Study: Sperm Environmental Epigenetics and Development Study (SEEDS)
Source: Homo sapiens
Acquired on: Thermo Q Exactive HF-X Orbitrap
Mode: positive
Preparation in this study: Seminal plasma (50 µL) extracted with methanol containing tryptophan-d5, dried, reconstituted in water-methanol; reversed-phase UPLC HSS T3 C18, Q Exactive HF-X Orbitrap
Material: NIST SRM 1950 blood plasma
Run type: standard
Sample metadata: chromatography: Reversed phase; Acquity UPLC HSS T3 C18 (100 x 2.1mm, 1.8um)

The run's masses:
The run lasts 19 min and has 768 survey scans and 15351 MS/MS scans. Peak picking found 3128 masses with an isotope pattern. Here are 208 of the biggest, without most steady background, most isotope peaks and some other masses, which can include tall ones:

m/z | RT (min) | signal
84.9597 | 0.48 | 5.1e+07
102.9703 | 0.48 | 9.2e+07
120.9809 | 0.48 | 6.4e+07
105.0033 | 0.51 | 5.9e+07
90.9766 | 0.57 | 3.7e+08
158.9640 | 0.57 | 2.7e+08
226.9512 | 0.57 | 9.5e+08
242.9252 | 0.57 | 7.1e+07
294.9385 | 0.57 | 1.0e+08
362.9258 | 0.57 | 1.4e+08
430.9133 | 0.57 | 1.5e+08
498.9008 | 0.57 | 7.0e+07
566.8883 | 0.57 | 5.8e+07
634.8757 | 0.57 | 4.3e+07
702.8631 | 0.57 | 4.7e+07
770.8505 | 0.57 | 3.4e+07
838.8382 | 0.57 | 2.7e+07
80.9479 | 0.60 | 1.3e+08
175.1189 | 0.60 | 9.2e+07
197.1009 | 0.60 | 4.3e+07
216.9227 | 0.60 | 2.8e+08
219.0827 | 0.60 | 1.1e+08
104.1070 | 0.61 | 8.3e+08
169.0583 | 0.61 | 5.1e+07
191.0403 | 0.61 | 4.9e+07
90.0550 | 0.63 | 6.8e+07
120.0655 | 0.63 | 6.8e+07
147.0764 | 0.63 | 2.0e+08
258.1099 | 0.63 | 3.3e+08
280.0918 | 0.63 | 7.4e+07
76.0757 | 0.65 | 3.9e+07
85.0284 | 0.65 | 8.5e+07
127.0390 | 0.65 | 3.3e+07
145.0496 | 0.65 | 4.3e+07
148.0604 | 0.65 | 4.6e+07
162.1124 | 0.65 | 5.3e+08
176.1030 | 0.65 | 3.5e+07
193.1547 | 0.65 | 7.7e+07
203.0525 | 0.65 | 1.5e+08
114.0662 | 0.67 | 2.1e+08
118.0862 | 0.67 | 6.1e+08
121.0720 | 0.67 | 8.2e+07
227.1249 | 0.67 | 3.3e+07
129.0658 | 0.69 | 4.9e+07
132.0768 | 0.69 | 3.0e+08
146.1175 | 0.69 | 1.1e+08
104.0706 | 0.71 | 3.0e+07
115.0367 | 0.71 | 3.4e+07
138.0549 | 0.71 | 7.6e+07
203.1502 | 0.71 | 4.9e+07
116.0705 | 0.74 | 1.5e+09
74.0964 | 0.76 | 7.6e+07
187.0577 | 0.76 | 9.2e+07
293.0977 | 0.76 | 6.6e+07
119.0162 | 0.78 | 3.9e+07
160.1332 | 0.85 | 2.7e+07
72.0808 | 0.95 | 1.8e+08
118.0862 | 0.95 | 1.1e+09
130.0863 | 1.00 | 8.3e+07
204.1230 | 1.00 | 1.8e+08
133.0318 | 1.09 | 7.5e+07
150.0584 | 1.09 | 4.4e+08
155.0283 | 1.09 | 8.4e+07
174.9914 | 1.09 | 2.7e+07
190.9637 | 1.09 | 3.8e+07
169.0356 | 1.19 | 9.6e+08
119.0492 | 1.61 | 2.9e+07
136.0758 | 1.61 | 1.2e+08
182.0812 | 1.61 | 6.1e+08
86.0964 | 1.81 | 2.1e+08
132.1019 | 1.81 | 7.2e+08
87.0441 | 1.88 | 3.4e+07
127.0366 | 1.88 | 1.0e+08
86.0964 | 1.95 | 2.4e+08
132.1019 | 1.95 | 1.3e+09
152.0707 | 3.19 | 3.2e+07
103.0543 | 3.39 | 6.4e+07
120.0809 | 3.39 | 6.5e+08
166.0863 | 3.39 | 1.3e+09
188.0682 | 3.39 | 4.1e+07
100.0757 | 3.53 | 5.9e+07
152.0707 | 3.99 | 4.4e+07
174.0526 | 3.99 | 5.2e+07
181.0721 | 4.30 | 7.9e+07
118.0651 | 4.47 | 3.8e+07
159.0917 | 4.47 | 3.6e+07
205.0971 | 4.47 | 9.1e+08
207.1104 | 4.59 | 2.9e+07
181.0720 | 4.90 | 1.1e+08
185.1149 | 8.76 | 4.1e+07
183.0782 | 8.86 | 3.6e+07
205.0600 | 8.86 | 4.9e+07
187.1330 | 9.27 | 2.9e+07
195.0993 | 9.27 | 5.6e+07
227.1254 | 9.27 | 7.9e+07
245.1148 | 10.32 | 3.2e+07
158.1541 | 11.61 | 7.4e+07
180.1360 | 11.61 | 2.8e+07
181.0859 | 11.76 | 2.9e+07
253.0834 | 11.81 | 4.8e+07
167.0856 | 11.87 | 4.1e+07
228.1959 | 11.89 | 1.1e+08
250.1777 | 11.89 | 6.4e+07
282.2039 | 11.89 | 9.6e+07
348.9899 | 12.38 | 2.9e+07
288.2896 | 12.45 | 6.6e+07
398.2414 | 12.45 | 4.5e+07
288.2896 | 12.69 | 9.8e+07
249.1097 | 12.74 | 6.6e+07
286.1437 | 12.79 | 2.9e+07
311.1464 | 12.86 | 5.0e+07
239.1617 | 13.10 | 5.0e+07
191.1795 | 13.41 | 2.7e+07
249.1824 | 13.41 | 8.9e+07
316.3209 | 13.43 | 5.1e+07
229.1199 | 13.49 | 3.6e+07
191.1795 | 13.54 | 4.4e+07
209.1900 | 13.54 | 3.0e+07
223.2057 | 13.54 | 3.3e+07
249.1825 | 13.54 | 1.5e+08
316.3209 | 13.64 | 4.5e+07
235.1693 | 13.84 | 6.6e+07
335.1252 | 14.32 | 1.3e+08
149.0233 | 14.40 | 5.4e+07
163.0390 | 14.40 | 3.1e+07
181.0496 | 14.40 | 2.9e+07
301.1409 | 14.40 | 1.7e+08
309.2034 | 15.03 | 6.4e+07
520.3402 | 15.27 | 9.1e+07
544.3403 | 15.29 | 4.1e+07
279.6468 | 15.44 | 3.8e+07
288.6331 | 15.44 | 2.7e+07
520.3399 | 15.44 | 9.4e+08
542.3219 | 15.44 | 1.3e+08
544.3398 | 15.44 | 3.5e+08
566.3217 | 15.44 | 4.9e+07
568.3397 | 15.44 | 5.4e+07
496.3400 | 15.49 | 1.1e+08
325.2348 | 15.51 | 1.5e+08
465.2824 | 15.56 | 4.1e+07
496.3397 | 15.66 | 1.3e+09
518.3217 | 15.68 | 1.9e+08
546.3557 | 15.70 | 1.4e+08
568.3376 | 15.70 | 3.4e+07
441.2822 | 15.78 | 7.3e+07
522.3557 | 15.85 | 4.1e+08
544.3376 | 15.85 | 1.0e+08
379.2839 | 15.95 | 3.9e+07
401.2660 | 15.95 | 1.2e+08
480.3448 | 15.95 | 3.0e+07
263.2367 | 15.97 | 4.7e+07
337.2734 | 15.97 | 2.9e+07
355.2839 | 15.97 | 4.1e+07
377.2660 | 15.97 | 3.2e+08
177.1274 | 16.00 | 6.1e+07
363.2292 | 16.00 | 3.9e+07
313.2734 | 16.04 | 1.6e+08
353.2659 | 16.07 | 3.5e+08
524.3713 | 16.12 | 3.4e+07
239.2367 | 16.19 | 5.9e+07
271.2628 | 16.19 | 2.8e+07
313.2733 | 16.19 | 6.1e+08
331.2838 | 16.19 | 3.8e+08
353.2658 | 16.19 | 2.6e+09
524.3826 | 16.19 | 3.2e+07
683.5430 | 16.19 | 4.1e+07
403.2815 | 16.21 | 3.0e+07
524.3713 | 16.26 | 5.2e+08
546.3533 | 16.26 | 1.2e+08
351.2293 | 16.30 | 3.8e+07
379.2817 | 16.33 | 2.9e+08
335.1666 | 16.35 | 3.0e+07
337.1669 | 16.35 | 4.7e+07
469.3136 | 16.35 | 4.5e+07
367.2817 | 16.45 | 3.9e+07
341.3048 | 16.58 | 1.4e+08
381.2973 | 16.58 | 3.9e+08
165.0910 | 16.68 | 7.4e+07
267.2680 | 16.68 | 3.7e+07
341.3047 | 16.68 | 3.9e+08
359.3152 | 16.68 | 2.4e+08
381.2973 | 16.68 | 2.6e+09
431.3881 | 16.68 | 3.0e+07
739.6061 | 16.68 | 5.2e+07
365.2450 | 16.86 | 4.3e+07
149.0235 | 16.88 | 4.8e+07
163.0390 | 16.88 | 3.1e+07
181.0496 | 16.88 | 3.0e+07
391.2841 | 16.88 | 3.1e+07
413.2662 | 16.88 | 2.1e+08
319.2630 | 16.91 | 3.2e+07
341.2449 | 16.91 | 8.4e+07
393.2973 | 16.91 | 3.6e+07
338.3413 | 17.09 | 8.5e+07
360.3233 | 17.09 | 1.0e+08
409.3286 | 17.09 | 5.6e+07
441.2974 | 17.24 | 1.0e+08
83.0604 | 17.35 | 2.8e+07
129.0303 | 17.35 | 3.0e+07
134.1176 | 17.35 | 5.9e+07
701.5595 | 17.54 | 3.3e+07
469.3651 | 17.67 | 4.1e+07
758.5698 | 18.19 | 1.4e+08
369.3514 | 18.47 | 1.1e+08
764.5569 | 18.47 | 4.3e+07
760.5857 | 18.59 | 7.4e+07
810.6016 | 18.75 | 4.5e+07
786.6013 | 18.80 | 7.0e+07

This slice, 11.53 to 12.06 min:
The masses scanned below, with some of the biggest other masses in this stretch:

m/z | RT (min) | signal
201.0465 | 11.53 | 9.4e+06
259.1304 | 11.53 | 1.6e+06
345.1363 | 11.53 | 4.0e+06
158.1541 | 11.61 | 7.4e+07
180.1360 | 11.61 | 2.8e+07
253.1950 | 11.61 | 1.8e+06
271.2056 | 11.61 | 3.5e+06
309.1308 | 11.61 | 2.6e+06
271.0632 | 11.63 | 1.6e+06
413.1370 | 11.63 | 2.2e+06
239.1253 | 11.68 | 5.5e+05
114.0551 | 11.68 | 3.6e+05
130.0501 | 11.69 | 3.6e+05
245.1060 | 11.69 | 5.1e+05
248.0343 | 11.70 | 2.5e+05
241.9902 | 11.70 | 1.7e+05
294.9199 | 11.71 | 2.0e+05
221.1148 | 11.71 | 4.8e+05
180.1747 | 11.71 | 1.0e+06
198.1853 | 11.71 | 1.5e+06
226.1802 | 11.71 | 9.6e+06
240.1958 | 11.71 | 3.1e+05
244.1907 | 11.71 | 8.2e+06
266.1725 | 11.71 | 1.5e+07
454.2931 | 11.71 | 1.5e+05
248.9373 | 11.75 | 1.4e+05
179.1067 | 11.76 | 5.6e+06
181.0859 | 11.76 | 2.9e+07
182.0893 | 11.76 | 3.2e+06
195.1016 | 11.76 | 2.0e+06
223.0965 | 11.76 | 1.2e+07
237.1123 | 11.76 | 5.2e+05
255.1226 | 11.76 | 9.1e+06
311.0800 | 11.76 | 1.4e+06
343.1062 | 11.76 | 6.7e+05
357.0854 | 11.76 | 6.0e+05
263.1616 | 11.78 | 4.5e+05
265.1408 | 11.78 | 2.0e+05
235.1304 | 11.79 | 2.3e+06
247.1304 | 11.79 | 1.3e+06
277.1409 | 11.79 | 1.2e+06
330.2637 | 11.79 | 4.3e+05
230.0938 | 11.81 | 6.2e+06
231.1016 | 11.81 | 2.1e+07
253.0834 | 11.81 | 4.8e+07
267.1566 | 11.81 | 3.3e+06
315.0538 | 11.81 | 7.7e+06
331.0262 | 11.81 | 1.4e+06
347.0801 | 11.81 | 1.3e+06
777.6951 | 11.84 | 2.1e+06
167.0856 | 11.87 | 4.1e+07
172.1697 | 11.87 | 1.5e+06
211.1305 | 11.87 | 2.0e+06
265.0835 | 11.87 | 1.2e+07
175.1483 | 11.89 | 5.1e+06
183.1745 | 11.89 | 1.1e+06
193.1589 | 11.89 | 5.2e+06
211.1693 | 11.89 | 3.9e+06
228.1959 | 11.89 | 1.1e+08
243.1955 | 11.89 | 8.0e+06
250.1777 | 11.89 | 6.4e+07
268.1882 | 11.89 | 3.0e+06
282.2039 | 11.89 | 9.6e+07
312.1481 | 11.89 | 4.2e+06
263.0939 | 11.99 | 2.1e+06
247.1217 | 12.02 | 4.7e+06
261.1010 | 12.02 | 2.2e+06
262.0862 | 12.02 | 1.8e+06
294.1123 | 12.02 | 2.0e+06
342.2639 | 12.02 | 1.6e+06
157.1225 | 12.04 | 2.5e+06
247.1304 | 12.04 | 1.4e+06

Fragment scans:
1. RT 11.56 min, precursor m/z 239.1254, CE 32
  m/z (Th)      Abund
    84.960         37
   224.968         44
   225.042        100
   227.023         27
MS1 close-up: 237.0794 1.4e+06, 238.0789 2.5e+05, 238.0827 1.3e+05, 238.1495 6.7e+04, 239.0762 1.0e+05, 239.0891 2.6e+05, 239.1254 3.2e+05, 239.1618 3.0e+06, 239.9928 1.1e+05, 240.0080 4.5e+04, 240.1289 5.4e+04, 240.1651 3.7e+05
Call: Reads as siloxane background ion. (p = 0.95) The spectrum may be mixed.

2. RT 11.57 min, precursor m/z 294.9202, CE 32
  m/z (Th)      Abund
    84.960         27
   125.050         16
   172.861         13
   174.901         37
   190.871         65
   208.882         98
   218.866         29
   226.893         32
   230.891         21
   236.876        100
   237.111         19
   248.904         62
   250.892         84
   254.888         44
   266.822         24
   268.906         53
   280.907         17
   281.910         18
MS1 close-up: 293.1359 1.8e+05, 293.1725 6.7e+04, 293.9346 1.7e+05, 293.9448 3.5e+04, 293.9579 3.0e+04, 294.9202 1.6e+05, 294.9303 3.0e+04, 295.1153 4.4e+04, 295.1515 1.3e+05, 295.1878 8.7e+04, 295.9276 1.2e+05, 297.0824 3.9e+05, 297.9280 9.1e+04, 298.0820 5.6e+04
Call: Reads as inorganic or metal-containing ion. (p = 0.80) The spectrum may be mixed.

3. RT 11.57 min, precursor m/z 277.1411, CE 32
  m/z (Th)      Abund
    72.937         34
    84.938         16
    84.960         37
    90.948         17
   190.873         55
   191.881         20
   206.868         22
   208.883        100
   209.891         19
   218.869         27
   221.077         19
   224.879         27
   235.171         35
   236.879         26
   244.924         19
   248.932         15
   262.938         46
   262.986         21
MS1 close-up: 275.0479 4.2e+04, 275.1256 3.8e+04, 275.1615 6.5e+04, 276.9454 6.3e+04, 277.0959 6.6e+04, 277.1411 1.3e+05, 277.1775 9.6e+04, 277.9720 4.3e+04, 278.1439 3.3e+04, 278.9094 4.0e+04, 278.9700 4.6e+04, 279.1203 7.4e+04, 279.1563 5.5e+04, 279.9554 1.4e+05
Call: Reads as inorganic or metal-containing ion. (p = 0.80) The spectrum may be mixed.

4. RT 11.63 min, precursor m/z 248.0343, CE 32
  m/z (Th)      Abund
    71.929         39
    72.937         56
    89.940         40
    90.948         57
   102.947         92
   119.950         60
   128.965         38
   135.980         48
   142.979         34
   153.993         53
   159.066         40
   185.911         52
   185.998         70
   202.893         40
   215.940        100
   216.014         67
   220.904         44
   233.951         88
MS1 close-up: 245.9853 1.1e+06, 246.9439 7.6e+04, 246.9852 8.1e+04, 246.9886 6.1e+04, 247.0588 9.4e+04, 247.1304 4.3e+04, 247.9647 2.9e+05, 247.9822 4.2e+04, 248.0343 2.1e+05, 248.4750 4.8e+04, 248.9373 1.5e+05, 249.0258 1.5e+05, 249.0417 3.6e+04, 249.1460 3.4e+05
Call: Reads as inorganic or metal-containing ion. (p = 0.80) The spectrum may be mixed.

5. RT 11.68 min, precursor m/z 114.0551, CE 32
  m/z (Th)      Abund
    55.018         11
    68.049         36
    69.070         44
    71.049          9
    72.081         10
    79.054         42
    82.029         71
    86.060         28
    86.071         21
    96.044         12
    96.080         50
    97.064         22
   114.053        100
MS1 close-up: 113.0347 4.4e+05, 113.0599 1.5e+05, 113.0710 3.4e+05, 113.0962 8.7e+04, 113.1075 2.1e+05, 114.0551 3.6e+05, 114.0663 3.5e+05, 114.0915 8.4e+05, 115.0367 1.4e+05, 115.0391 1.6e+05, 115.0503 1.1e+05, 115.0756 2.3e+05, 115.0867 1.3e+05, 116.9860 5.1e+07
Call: Ion C5H8NO2+, likely [M+H]+ of C5H7NO2; structure open. The spectrum may be mixed.

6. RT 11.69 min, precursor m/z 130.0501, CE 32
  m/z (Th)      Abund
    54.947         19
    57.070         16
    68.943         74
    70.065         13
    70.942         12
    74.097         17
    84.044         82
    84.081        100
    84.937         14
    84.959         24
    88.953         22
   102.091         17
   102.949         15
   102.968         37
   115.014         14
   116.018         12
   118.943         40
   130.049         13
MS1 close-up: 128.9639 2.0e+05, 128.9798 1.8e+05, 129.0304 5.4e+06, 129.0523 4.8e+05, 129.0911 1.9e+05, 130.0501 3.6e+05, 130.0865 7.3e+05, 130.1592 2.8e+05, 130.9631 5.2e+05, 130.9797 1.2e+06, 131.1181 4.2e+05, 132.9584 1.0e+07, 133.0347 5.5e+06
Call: Composition C5H8NO3+; not identified further. A better scan would help confirm this. Much of the strong signal is not assigned to this ion. The spectrum may be mixed.

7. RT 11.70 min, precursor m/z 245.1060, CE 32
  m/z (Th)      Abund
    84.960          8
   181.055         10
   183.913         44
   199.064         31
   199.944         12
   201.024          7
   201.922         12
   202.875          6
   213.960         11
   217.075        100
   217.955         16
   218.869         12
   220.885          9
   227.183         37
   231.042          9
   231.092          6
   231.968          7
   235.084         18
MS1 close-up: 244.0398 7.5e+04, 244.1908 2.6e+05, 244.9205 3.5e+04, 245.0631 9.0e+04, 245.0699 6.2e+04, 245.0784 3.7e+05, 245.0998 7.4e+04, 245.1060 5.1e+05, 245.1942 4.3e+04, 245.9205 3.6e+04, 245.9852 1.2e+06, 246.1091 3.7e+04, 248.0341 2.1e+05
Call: Neutral losses: C2H4 to 217.075, C2H6O to 199.064. The spectrum may be mixed.

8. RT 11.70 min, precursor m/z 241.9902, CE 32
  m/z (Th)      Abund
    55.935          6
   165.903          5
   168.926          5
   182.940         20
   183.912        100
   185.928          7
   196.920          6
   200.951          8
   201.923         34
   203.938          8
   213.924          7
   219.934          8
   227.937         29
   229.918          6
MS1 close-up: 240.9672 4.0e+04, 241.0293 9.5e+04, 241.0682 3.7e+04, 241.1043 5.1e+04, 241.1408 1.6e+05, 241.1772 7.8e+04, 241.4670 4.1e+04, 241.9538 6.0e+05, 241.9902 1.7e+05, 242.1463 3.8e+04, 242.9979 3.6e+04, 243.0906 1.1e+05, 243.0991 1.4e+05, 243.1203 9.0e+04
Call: Reads as inorganic or metal-containing ion. (p = 0.80) The spectrum may be mixed.

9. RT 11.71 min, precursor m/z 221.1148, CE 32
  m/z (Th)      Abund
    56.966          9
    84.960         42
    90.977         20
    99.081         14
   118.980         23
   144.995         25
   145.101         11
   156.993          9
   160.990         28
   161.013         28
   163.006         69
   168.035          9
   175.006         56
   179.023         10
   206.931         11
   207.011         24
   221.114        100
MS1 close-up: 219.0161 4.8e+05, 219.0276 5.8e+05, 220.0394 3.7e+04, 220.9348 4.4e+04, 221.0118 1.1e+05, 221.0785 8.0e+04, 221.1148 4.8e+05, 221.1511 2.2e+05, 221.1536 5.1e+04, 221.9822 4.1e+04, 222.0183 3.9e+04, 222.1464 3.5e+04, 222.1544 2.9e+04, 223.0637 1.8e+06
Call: Low-mass fragments fit 99.081 C6H11O+. The spectrum may be mixed.

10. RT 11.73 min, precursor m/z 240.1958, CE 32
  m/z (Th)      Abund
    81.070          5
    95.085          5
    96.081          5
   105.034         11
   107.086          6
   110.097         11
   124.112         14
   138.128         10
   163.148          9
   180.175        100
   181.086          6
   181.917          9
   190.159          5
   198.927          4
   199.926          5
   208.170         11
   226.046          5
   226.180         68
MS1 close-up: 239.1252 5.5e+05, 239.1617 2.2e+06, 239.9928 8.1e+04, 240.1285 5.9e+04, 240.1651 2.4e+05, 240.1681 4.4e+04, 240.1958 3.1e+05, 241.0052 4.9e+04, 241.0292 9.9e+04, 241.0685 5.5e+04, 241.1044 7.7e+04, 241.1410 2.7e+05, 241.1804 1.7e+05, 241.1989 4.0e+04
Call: Ion C14H26NO2+, likely [M+H]+ of C14H25NO2; structure open. (p = 0.81) The spectrum may be mixed.
Annotated peaks: 226.180 C13H24NO2+ (loss of CH2); 208.170 C13H22NO+ (loss of CH4O); 190.159 C13H20N+; 180.175 C12H22N+ (loss of C2H4O2); 163.148 C12H19+ (loss of C2H7NO2); 138.128 C9H16N+; 124.112 C8H14N+; 110.097 C7H12N+; 107.086 C8H11+; 105.034 C7H5O+; 96.081 C6H10N+; 95.085 C7H11+; 81.070 C6H9+

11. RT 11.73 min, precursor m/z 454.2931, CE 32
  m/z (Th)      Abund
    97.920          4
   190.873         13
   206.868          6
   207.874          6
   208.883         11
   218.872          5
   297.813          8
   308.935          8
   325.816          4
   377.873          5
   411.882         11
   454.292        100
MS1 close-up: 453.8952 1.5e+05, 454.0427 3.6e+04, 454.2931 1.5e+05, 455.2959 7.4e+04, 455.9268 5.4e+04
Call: Best ion formula, uncertain: C21H45NO7P+. The spectrum may be mixed.

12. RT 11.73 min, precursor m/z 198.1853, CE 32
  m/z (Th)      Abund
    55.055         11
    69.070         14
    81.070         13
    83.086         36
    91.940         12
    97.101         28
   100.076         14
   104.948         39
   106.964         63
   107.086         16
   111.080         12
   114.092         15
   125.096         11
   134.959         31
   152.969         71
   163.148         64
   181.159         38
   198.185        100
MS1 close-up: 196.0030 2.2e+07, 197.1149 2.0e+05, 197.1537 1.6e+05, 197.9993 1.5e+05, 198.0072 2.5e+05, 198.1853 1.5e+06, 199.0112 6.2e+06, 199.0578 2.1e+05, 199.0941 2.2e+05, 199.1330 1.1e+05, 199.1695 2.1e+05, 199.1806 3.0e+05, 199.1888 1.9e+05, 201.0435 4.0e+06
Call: Best ion formula, uncertain: C12H24NO+. (p = 0.56).
Annotated peaks: 198.185 precursor; 181.159 C12H21O+ (loss of NH3); 163.148 C12H19+ (loss of H2O + NH3); 125.096 C8H13O+ (loss of C4H11N); 114.092 C6H12NO+ (loss of C6H12); 111.080 C7H11O+ (loss of C5H13N); 107.086 C8H11+; 100.076 C5H10NO+ (loss of C7H14); 97.101 C7H13+; 83.086 C6H11+; 81.070 C6H9+; 69.070 C5H9+; 55.055 C4H7+

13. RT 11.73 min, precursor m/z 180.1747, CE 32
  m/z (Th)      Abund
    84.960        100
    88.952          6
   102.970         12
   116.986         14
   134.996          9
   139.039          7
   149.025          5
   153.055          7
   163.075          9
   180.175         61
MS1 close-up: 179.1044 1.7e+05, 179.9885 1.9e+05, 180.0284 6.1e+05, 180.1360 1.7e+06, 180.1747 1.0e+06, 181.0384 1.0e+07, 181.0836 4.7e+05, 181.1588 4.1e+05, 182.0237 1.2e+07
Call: Best ion formula, uncertain: C12H22N+. Much of the strong signal is not assigned to this ion. The spectrum may be mixed.

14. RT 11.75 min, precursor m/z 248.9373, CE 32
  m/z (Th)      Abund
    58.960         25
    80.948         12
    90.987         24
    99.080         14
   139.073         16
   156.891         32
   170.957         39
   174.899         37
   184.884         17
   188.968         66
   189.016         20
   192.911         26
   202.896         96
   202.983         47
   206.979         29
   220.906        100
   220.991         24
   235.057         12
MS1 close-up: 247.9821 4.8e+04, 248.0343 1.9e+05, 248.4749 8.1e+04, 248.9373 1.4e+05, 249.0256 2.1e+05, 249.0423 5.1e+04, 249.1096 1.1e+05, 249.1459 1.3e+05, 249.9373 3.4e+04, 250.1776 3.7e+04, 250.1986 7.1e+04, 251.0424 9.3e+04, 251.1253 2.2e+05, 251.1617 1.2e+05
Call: Reads as inorganic or metal-containing ion. (p = 0.80) The spectrum may be mixed.

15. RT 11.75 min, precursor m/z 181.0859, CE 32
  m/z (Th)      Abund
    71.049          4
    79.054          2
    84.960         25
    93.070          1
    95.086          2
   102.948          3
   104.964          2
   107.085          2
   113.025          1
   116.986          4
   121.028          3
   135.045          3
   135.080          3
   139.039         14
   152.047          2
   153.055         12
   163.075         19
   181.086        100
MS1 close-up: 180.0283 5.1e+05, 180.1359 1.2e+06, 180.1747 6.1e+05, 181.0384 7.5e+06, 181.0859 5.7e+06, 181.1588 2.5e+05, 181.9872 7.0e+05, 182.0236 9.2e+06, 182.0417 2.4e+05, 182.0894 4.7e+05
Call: Composition C10H13O3+; not identified further. Possibly formed in the source. (p = 1.00) The spectrum may be mixed.
Annotated peaks: 181.086 precursor; 163.075 C10H11O2+ (loss of H2O); 153.055 C8H9O3+ (loss of C2H4); 139.039 C7H7O3+ (loss of C3H6); 135.080 C9H11O+ (loss of CH2O2); 135.045 C8H7O2+ (loss of C2H6O); 121.028 C7H5O2+ (loss of C3H8O); 107.085 C8H11+ (loss of C2H2O3); 95.086 C7H11+ (loss of C3H2O3); 93.070 C7H9+ (loss of C3H4O3); 79.054 C6H7+; 71.049 C4H7O+

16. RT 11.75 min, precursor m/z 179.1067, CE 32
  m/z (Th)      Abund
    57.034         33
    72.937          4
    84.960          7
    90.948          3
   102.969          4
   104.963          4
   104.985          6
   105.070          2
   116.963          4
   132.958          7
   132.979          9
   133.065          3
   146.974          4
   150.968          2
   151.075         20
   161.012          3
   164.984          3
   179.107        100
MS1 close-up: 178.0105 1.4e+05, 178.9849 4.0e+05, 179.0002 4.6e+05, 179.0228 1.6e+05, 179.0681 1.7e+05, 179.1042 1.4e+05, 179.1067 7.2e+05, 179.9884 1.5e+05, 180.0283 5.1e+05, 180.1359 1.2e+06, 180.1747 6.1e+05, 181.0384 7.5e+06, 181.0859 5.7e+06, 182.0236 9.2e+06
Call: Ion C11H15O2+, likely [M+H]+ of C11H14O2; structure open. (p = 0.89) The spectrum may be mixed.
Annotated peaks: 179.107 precursor; 151.075 C9H11O2+ (loss of C2H4); 133.065 C9H9O+ (loss of C2H6O); 105.070 C8H9+ (loss of C3H6O2); 57.034 C3H5O+
Structure candidates for C11H14O2 [M+H]+, most likely first: 1-(4-ethoxyphenyl)propan-1-one, CCOc1ccc(C(=O)CC)cc1: 19%; other: 81%

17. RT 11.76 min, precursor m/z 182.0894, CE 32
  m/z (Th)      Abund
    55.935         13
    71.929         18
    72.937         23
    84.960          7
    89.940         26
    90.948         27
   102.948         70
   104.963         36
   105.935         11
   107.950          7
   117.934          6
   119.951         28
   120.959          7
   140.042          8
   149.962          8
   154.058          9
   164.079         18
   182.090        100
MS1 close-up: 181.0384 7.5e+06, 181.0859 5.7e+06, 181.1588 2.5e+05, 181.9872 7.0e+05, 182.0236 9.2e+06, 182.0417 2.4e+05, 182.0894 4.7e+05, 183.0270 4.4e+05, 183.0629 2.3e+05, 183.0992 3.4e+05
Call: Composition C10H13O3+; not identified further. The selected precursor is its M+1 isotope peak. The spectrum may be mixed.

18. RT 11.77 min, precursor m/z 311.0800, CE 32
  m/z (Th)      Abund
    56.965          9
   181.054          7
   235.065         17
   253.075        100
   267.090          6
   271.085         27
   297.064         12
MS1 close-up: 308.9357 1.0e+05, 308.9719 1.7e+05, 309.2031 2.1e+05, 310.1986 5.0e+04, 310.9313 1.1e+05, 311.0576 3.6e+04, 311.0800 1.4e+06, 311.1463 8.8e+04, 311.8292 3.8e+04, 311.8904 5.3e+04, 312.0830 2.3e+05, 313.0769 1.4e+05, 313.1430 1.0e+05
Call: Reads as metal adduct ion. (p = 0.79)

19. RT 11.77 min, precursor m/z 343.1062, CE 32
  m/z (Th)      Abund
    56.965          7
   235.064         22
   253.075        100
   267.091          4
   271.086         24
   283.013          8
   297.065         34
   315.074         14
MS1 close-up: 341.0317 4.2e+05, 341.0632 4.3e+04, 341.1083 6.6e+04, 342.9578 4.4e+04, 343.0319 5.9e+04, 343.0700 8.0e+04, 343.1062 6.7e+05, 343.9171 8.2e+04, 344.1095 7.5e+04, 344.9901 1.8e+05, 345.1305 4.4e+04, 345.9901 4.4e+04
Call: Neutral losses: C2H4 to 315.074, C2H6O to 297.065.

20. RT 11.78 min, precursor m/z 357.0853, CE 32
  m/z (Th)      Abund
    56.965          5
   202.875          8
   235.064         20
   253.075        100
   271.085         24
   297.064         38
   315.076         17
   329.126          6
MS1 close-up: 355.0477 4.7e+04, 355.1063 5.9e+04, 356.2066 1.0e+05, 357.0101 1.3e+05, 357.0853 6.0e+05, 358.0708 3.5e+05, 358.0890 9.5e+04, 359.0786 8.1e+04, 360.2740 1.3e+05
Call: Neutral losses: C2H4O2 to 297.064, C3H2O3 to 271.085.

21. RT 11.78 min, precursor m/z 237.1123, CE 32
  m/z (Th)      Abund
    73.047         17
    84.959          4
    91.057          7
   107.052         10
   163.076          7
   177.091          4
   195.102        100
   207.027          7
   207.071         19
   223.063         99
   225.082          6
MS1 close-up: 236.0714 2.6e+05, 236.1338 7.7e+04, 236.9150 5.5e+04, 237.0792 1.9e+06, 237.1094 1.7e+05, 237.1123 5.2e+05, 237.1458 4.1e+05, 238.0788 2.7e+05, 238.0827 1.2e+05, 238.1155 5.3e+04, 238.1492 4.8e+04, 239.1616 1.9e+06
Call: Composition C13H17O4+; not identified further. Another ion of the same compound would help confirm this. The spectrum may be mixed.

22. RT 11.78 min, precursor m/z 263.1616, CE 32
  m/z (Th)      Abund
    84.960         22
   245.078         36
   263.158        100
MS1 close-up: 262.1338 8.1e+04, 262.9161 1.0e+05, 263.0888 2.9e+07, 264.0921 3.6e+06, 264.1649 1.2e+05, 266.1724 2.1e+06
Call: Reads as inorganic or metal-containing ion. A better scan would help confirm this. (p = 0.78) The spectrum may be mixed.

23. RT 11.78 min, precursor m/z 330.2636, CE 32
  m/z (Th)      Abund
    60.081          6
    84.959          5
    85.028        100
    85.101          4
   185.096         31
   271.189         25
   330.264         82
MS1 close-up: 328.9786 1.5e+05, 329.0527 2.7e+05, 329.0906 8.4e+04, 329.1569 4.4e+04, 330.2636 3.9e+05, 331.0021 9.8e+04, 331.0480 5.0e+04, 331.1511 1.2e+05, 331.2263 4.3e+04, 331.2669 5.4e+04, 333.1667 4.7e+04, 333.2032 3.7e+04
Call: Best ion formula, uncertain: C18H36NO4+. This spectrum alone may not be enough to confirm it. (p = 0.84).
Annotated peaks: 330.264 precursor; 85.101 C6H13+; 85.028 C4H5O2+; 60.081 C3H10N+

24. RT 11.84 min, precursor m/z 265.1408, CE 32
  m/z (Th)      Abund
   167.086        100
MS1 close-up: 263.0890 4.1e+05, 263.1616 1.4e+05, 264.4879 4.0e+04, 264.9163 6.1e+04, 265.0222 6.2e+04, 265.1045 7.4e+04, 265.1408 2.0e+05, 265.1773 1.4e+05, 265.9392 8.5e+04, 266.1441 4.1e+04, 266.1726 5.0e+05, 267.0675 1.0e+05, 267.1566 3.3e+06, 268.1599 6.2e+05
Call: Tentative formulas, best first: C13H22NaO4+ 0.08. The spectrum may be mixed.

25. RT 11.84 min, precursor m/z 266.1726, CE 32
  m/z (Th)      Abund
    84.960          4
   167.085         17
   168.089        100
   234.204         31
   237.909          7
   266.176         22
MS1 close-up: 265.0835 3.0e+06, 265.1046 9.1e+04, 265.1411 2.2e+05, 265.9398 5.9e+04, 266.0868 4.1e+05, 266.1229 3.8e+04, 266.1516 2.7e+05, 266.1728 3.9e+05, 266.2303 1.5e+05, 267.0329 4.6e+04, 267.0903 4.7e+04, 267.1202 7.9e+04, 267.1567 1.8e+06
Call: Composition C13H25NNaO3+; not identified further. Another ion of the same compound would help confirm this. Much of the strong signal is not assigned to this ion. The spectrum may be mixed.

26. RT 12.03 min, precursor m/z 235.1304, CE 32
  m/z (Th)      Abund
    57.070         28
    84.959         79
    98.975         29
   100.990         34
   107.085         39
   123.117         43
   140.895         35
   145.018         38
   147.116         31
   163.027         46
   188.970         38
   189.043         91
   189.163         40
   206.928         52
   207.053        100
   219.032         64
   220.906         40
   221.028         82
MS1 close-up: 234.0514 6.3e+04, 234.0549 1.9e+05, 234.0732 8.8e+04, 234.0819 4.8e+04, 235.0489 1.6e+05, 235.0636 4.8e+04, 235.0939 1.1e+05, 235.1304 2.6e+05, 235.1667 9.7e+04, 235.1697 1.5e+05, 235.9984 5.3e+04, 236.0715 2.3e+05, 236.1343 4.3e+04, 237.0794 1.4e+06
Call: Low-mass fragments fit 123.117 C9H15+, 107.085 C8H11+, 57.070 C4H9+. The spectrum may be mixed.

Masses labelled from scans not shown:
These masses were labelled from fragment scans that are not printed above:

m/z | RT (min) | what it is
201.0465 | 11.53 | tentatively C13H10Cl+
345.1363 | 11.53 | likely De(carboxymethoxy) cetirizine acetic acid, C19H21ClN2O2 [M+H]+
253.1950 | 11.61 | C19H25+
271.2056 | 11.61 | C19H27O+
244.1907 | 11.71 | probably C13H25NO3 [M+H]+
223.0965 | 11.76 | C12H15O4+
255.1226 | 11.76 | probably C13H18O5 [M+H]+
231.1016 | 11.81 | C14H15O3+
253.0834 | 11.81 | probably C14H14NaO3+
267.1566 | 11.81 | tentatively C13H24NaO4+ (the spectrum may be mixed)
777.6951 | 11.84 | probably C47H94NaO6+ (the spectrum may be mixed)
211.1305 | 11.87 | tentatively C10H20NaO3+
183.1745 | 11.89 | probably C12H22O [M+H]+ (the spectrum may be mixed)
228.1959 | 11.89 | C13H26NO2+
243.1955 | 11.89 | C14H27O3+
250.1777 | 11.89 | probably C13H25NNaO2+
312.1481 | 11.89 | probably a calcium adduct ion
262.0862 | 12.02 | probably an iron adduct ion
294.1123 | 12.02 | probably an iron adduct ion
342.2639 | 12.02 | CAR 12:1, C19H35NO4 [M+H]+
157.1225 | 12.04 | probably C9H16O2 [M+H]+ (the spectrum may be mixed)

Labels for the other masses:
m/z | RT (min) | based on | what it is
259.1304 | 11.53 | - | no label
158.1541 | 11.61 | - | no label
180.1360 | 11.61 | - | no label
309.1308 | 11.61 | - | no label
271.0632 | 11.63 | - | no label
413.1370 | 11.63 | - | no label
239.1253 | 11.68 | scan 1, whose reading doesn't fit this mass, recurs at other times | no label (perhaps background, or a peak's tail)
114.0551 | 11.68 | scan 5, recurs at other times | probably C5H7NO2 [M+H]+ (the spectrum may be mixed) (perhaps background, or a peak's tail)
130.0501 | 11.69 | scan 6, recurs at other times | probably C5H8NO3+ (the spectrum may be mixed) (perhaps background, or a peak's tail)
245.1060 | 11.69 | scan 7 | no label
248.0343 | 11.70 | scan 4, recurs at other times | probably an inorganic or metal-containing ion (perhaps background, or a peak's tail)
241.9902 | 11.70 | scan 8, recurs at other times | probably an inorganic or metal-containing ion (perhaps background, or a peak's tail)
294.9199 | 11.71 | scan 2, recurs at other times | probably an inorganic or metal-containing ion (perhaps background, or a peak's tail)
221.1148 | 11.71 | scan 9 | no label
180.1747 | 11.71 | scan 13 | tentatively C12H22N+ (the spectrum may be mixed)
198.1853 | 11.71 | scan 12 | tentatively C12H24NO+
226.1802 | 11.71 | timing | probably [M+H-H2O]+ of the molecule that gives 244.1907 (C13H25NO3)
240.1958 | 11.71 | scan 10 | probably C14H25NO2 [M+H]+ (the spectrum may be mixed)
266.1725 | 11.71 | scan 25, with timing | probably [M+Na]+ of the molecule that gives 244.1907 (C13H25NO3)
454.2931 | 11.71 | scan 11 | tentatively C21H45NO7P+ (the spectrum may be mixed)
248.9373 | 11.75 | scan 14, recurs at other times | probably an inorganic or metal-containing ion (perhaps background, or a peak's tail)
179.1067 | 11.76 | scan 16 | probably C11H14O2 [M+H]+ (the spectrum may be mixed)
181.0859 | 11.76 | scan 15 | C10H13O3+ (the spectrum may be mixed)
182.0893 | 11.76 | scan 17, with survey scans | probably an isotope peak of 181.0859
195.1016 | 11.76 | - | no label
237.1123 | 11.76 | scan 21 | probably C13H17O4+ (the spectrum may be mixed)
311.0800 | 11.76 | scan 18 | probably a metal adduct ion
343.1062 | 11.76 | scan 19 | no label
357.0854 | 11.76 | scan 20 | no label
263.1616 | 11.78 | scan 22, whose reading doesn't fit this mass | no label
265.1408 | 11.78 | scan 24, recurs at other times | no label (perhaps background, or a peak's tail)
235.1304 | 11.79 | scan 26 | no label
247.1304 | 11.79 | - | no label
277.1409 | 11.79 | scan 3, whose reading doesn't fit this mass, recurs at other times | no label (perhaps background, or a peak's tail)
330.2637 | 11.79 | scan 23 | tentatively C18H36NO4+
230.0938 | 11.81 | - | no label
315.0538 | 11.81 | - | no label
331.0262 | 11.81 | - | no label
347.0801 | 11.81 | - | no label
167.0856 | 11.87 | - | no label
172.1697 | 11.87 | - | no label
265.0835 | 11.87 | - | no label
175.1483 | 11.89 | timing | probably [M+H-2H2O]+ of the molecule that gives 228.1959 (C13H22O2)
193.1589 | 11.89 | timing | probably [M+H-H2O]+ of the molecule that gives 228.1959 (C13H22O2)
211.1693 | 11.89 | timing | probably [M+H]+ of the molecule that gives 228.1959 (C13H22O2)
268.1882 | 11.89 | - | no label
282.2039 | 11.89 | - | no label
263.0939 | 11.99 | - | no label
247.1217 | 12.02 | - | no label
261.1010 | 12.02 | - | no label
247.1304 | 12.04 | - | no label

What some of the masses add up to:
- At 11.71 min, 3 masses probably come from one molecule, C13H25NO3: 244.1907 [M+H]+, 266.1725 [M+Na]+ and 226.1802 [M+H-H2O]+.
- At 11.89 min, 4 masses probably come from one molecule, C13H22O2: 228.1959 [M+NH4]+, 211.1693 [M+H]+, 193.1589 [M+H-H2O]+ and 175.1483 [M+H-2H2O]+.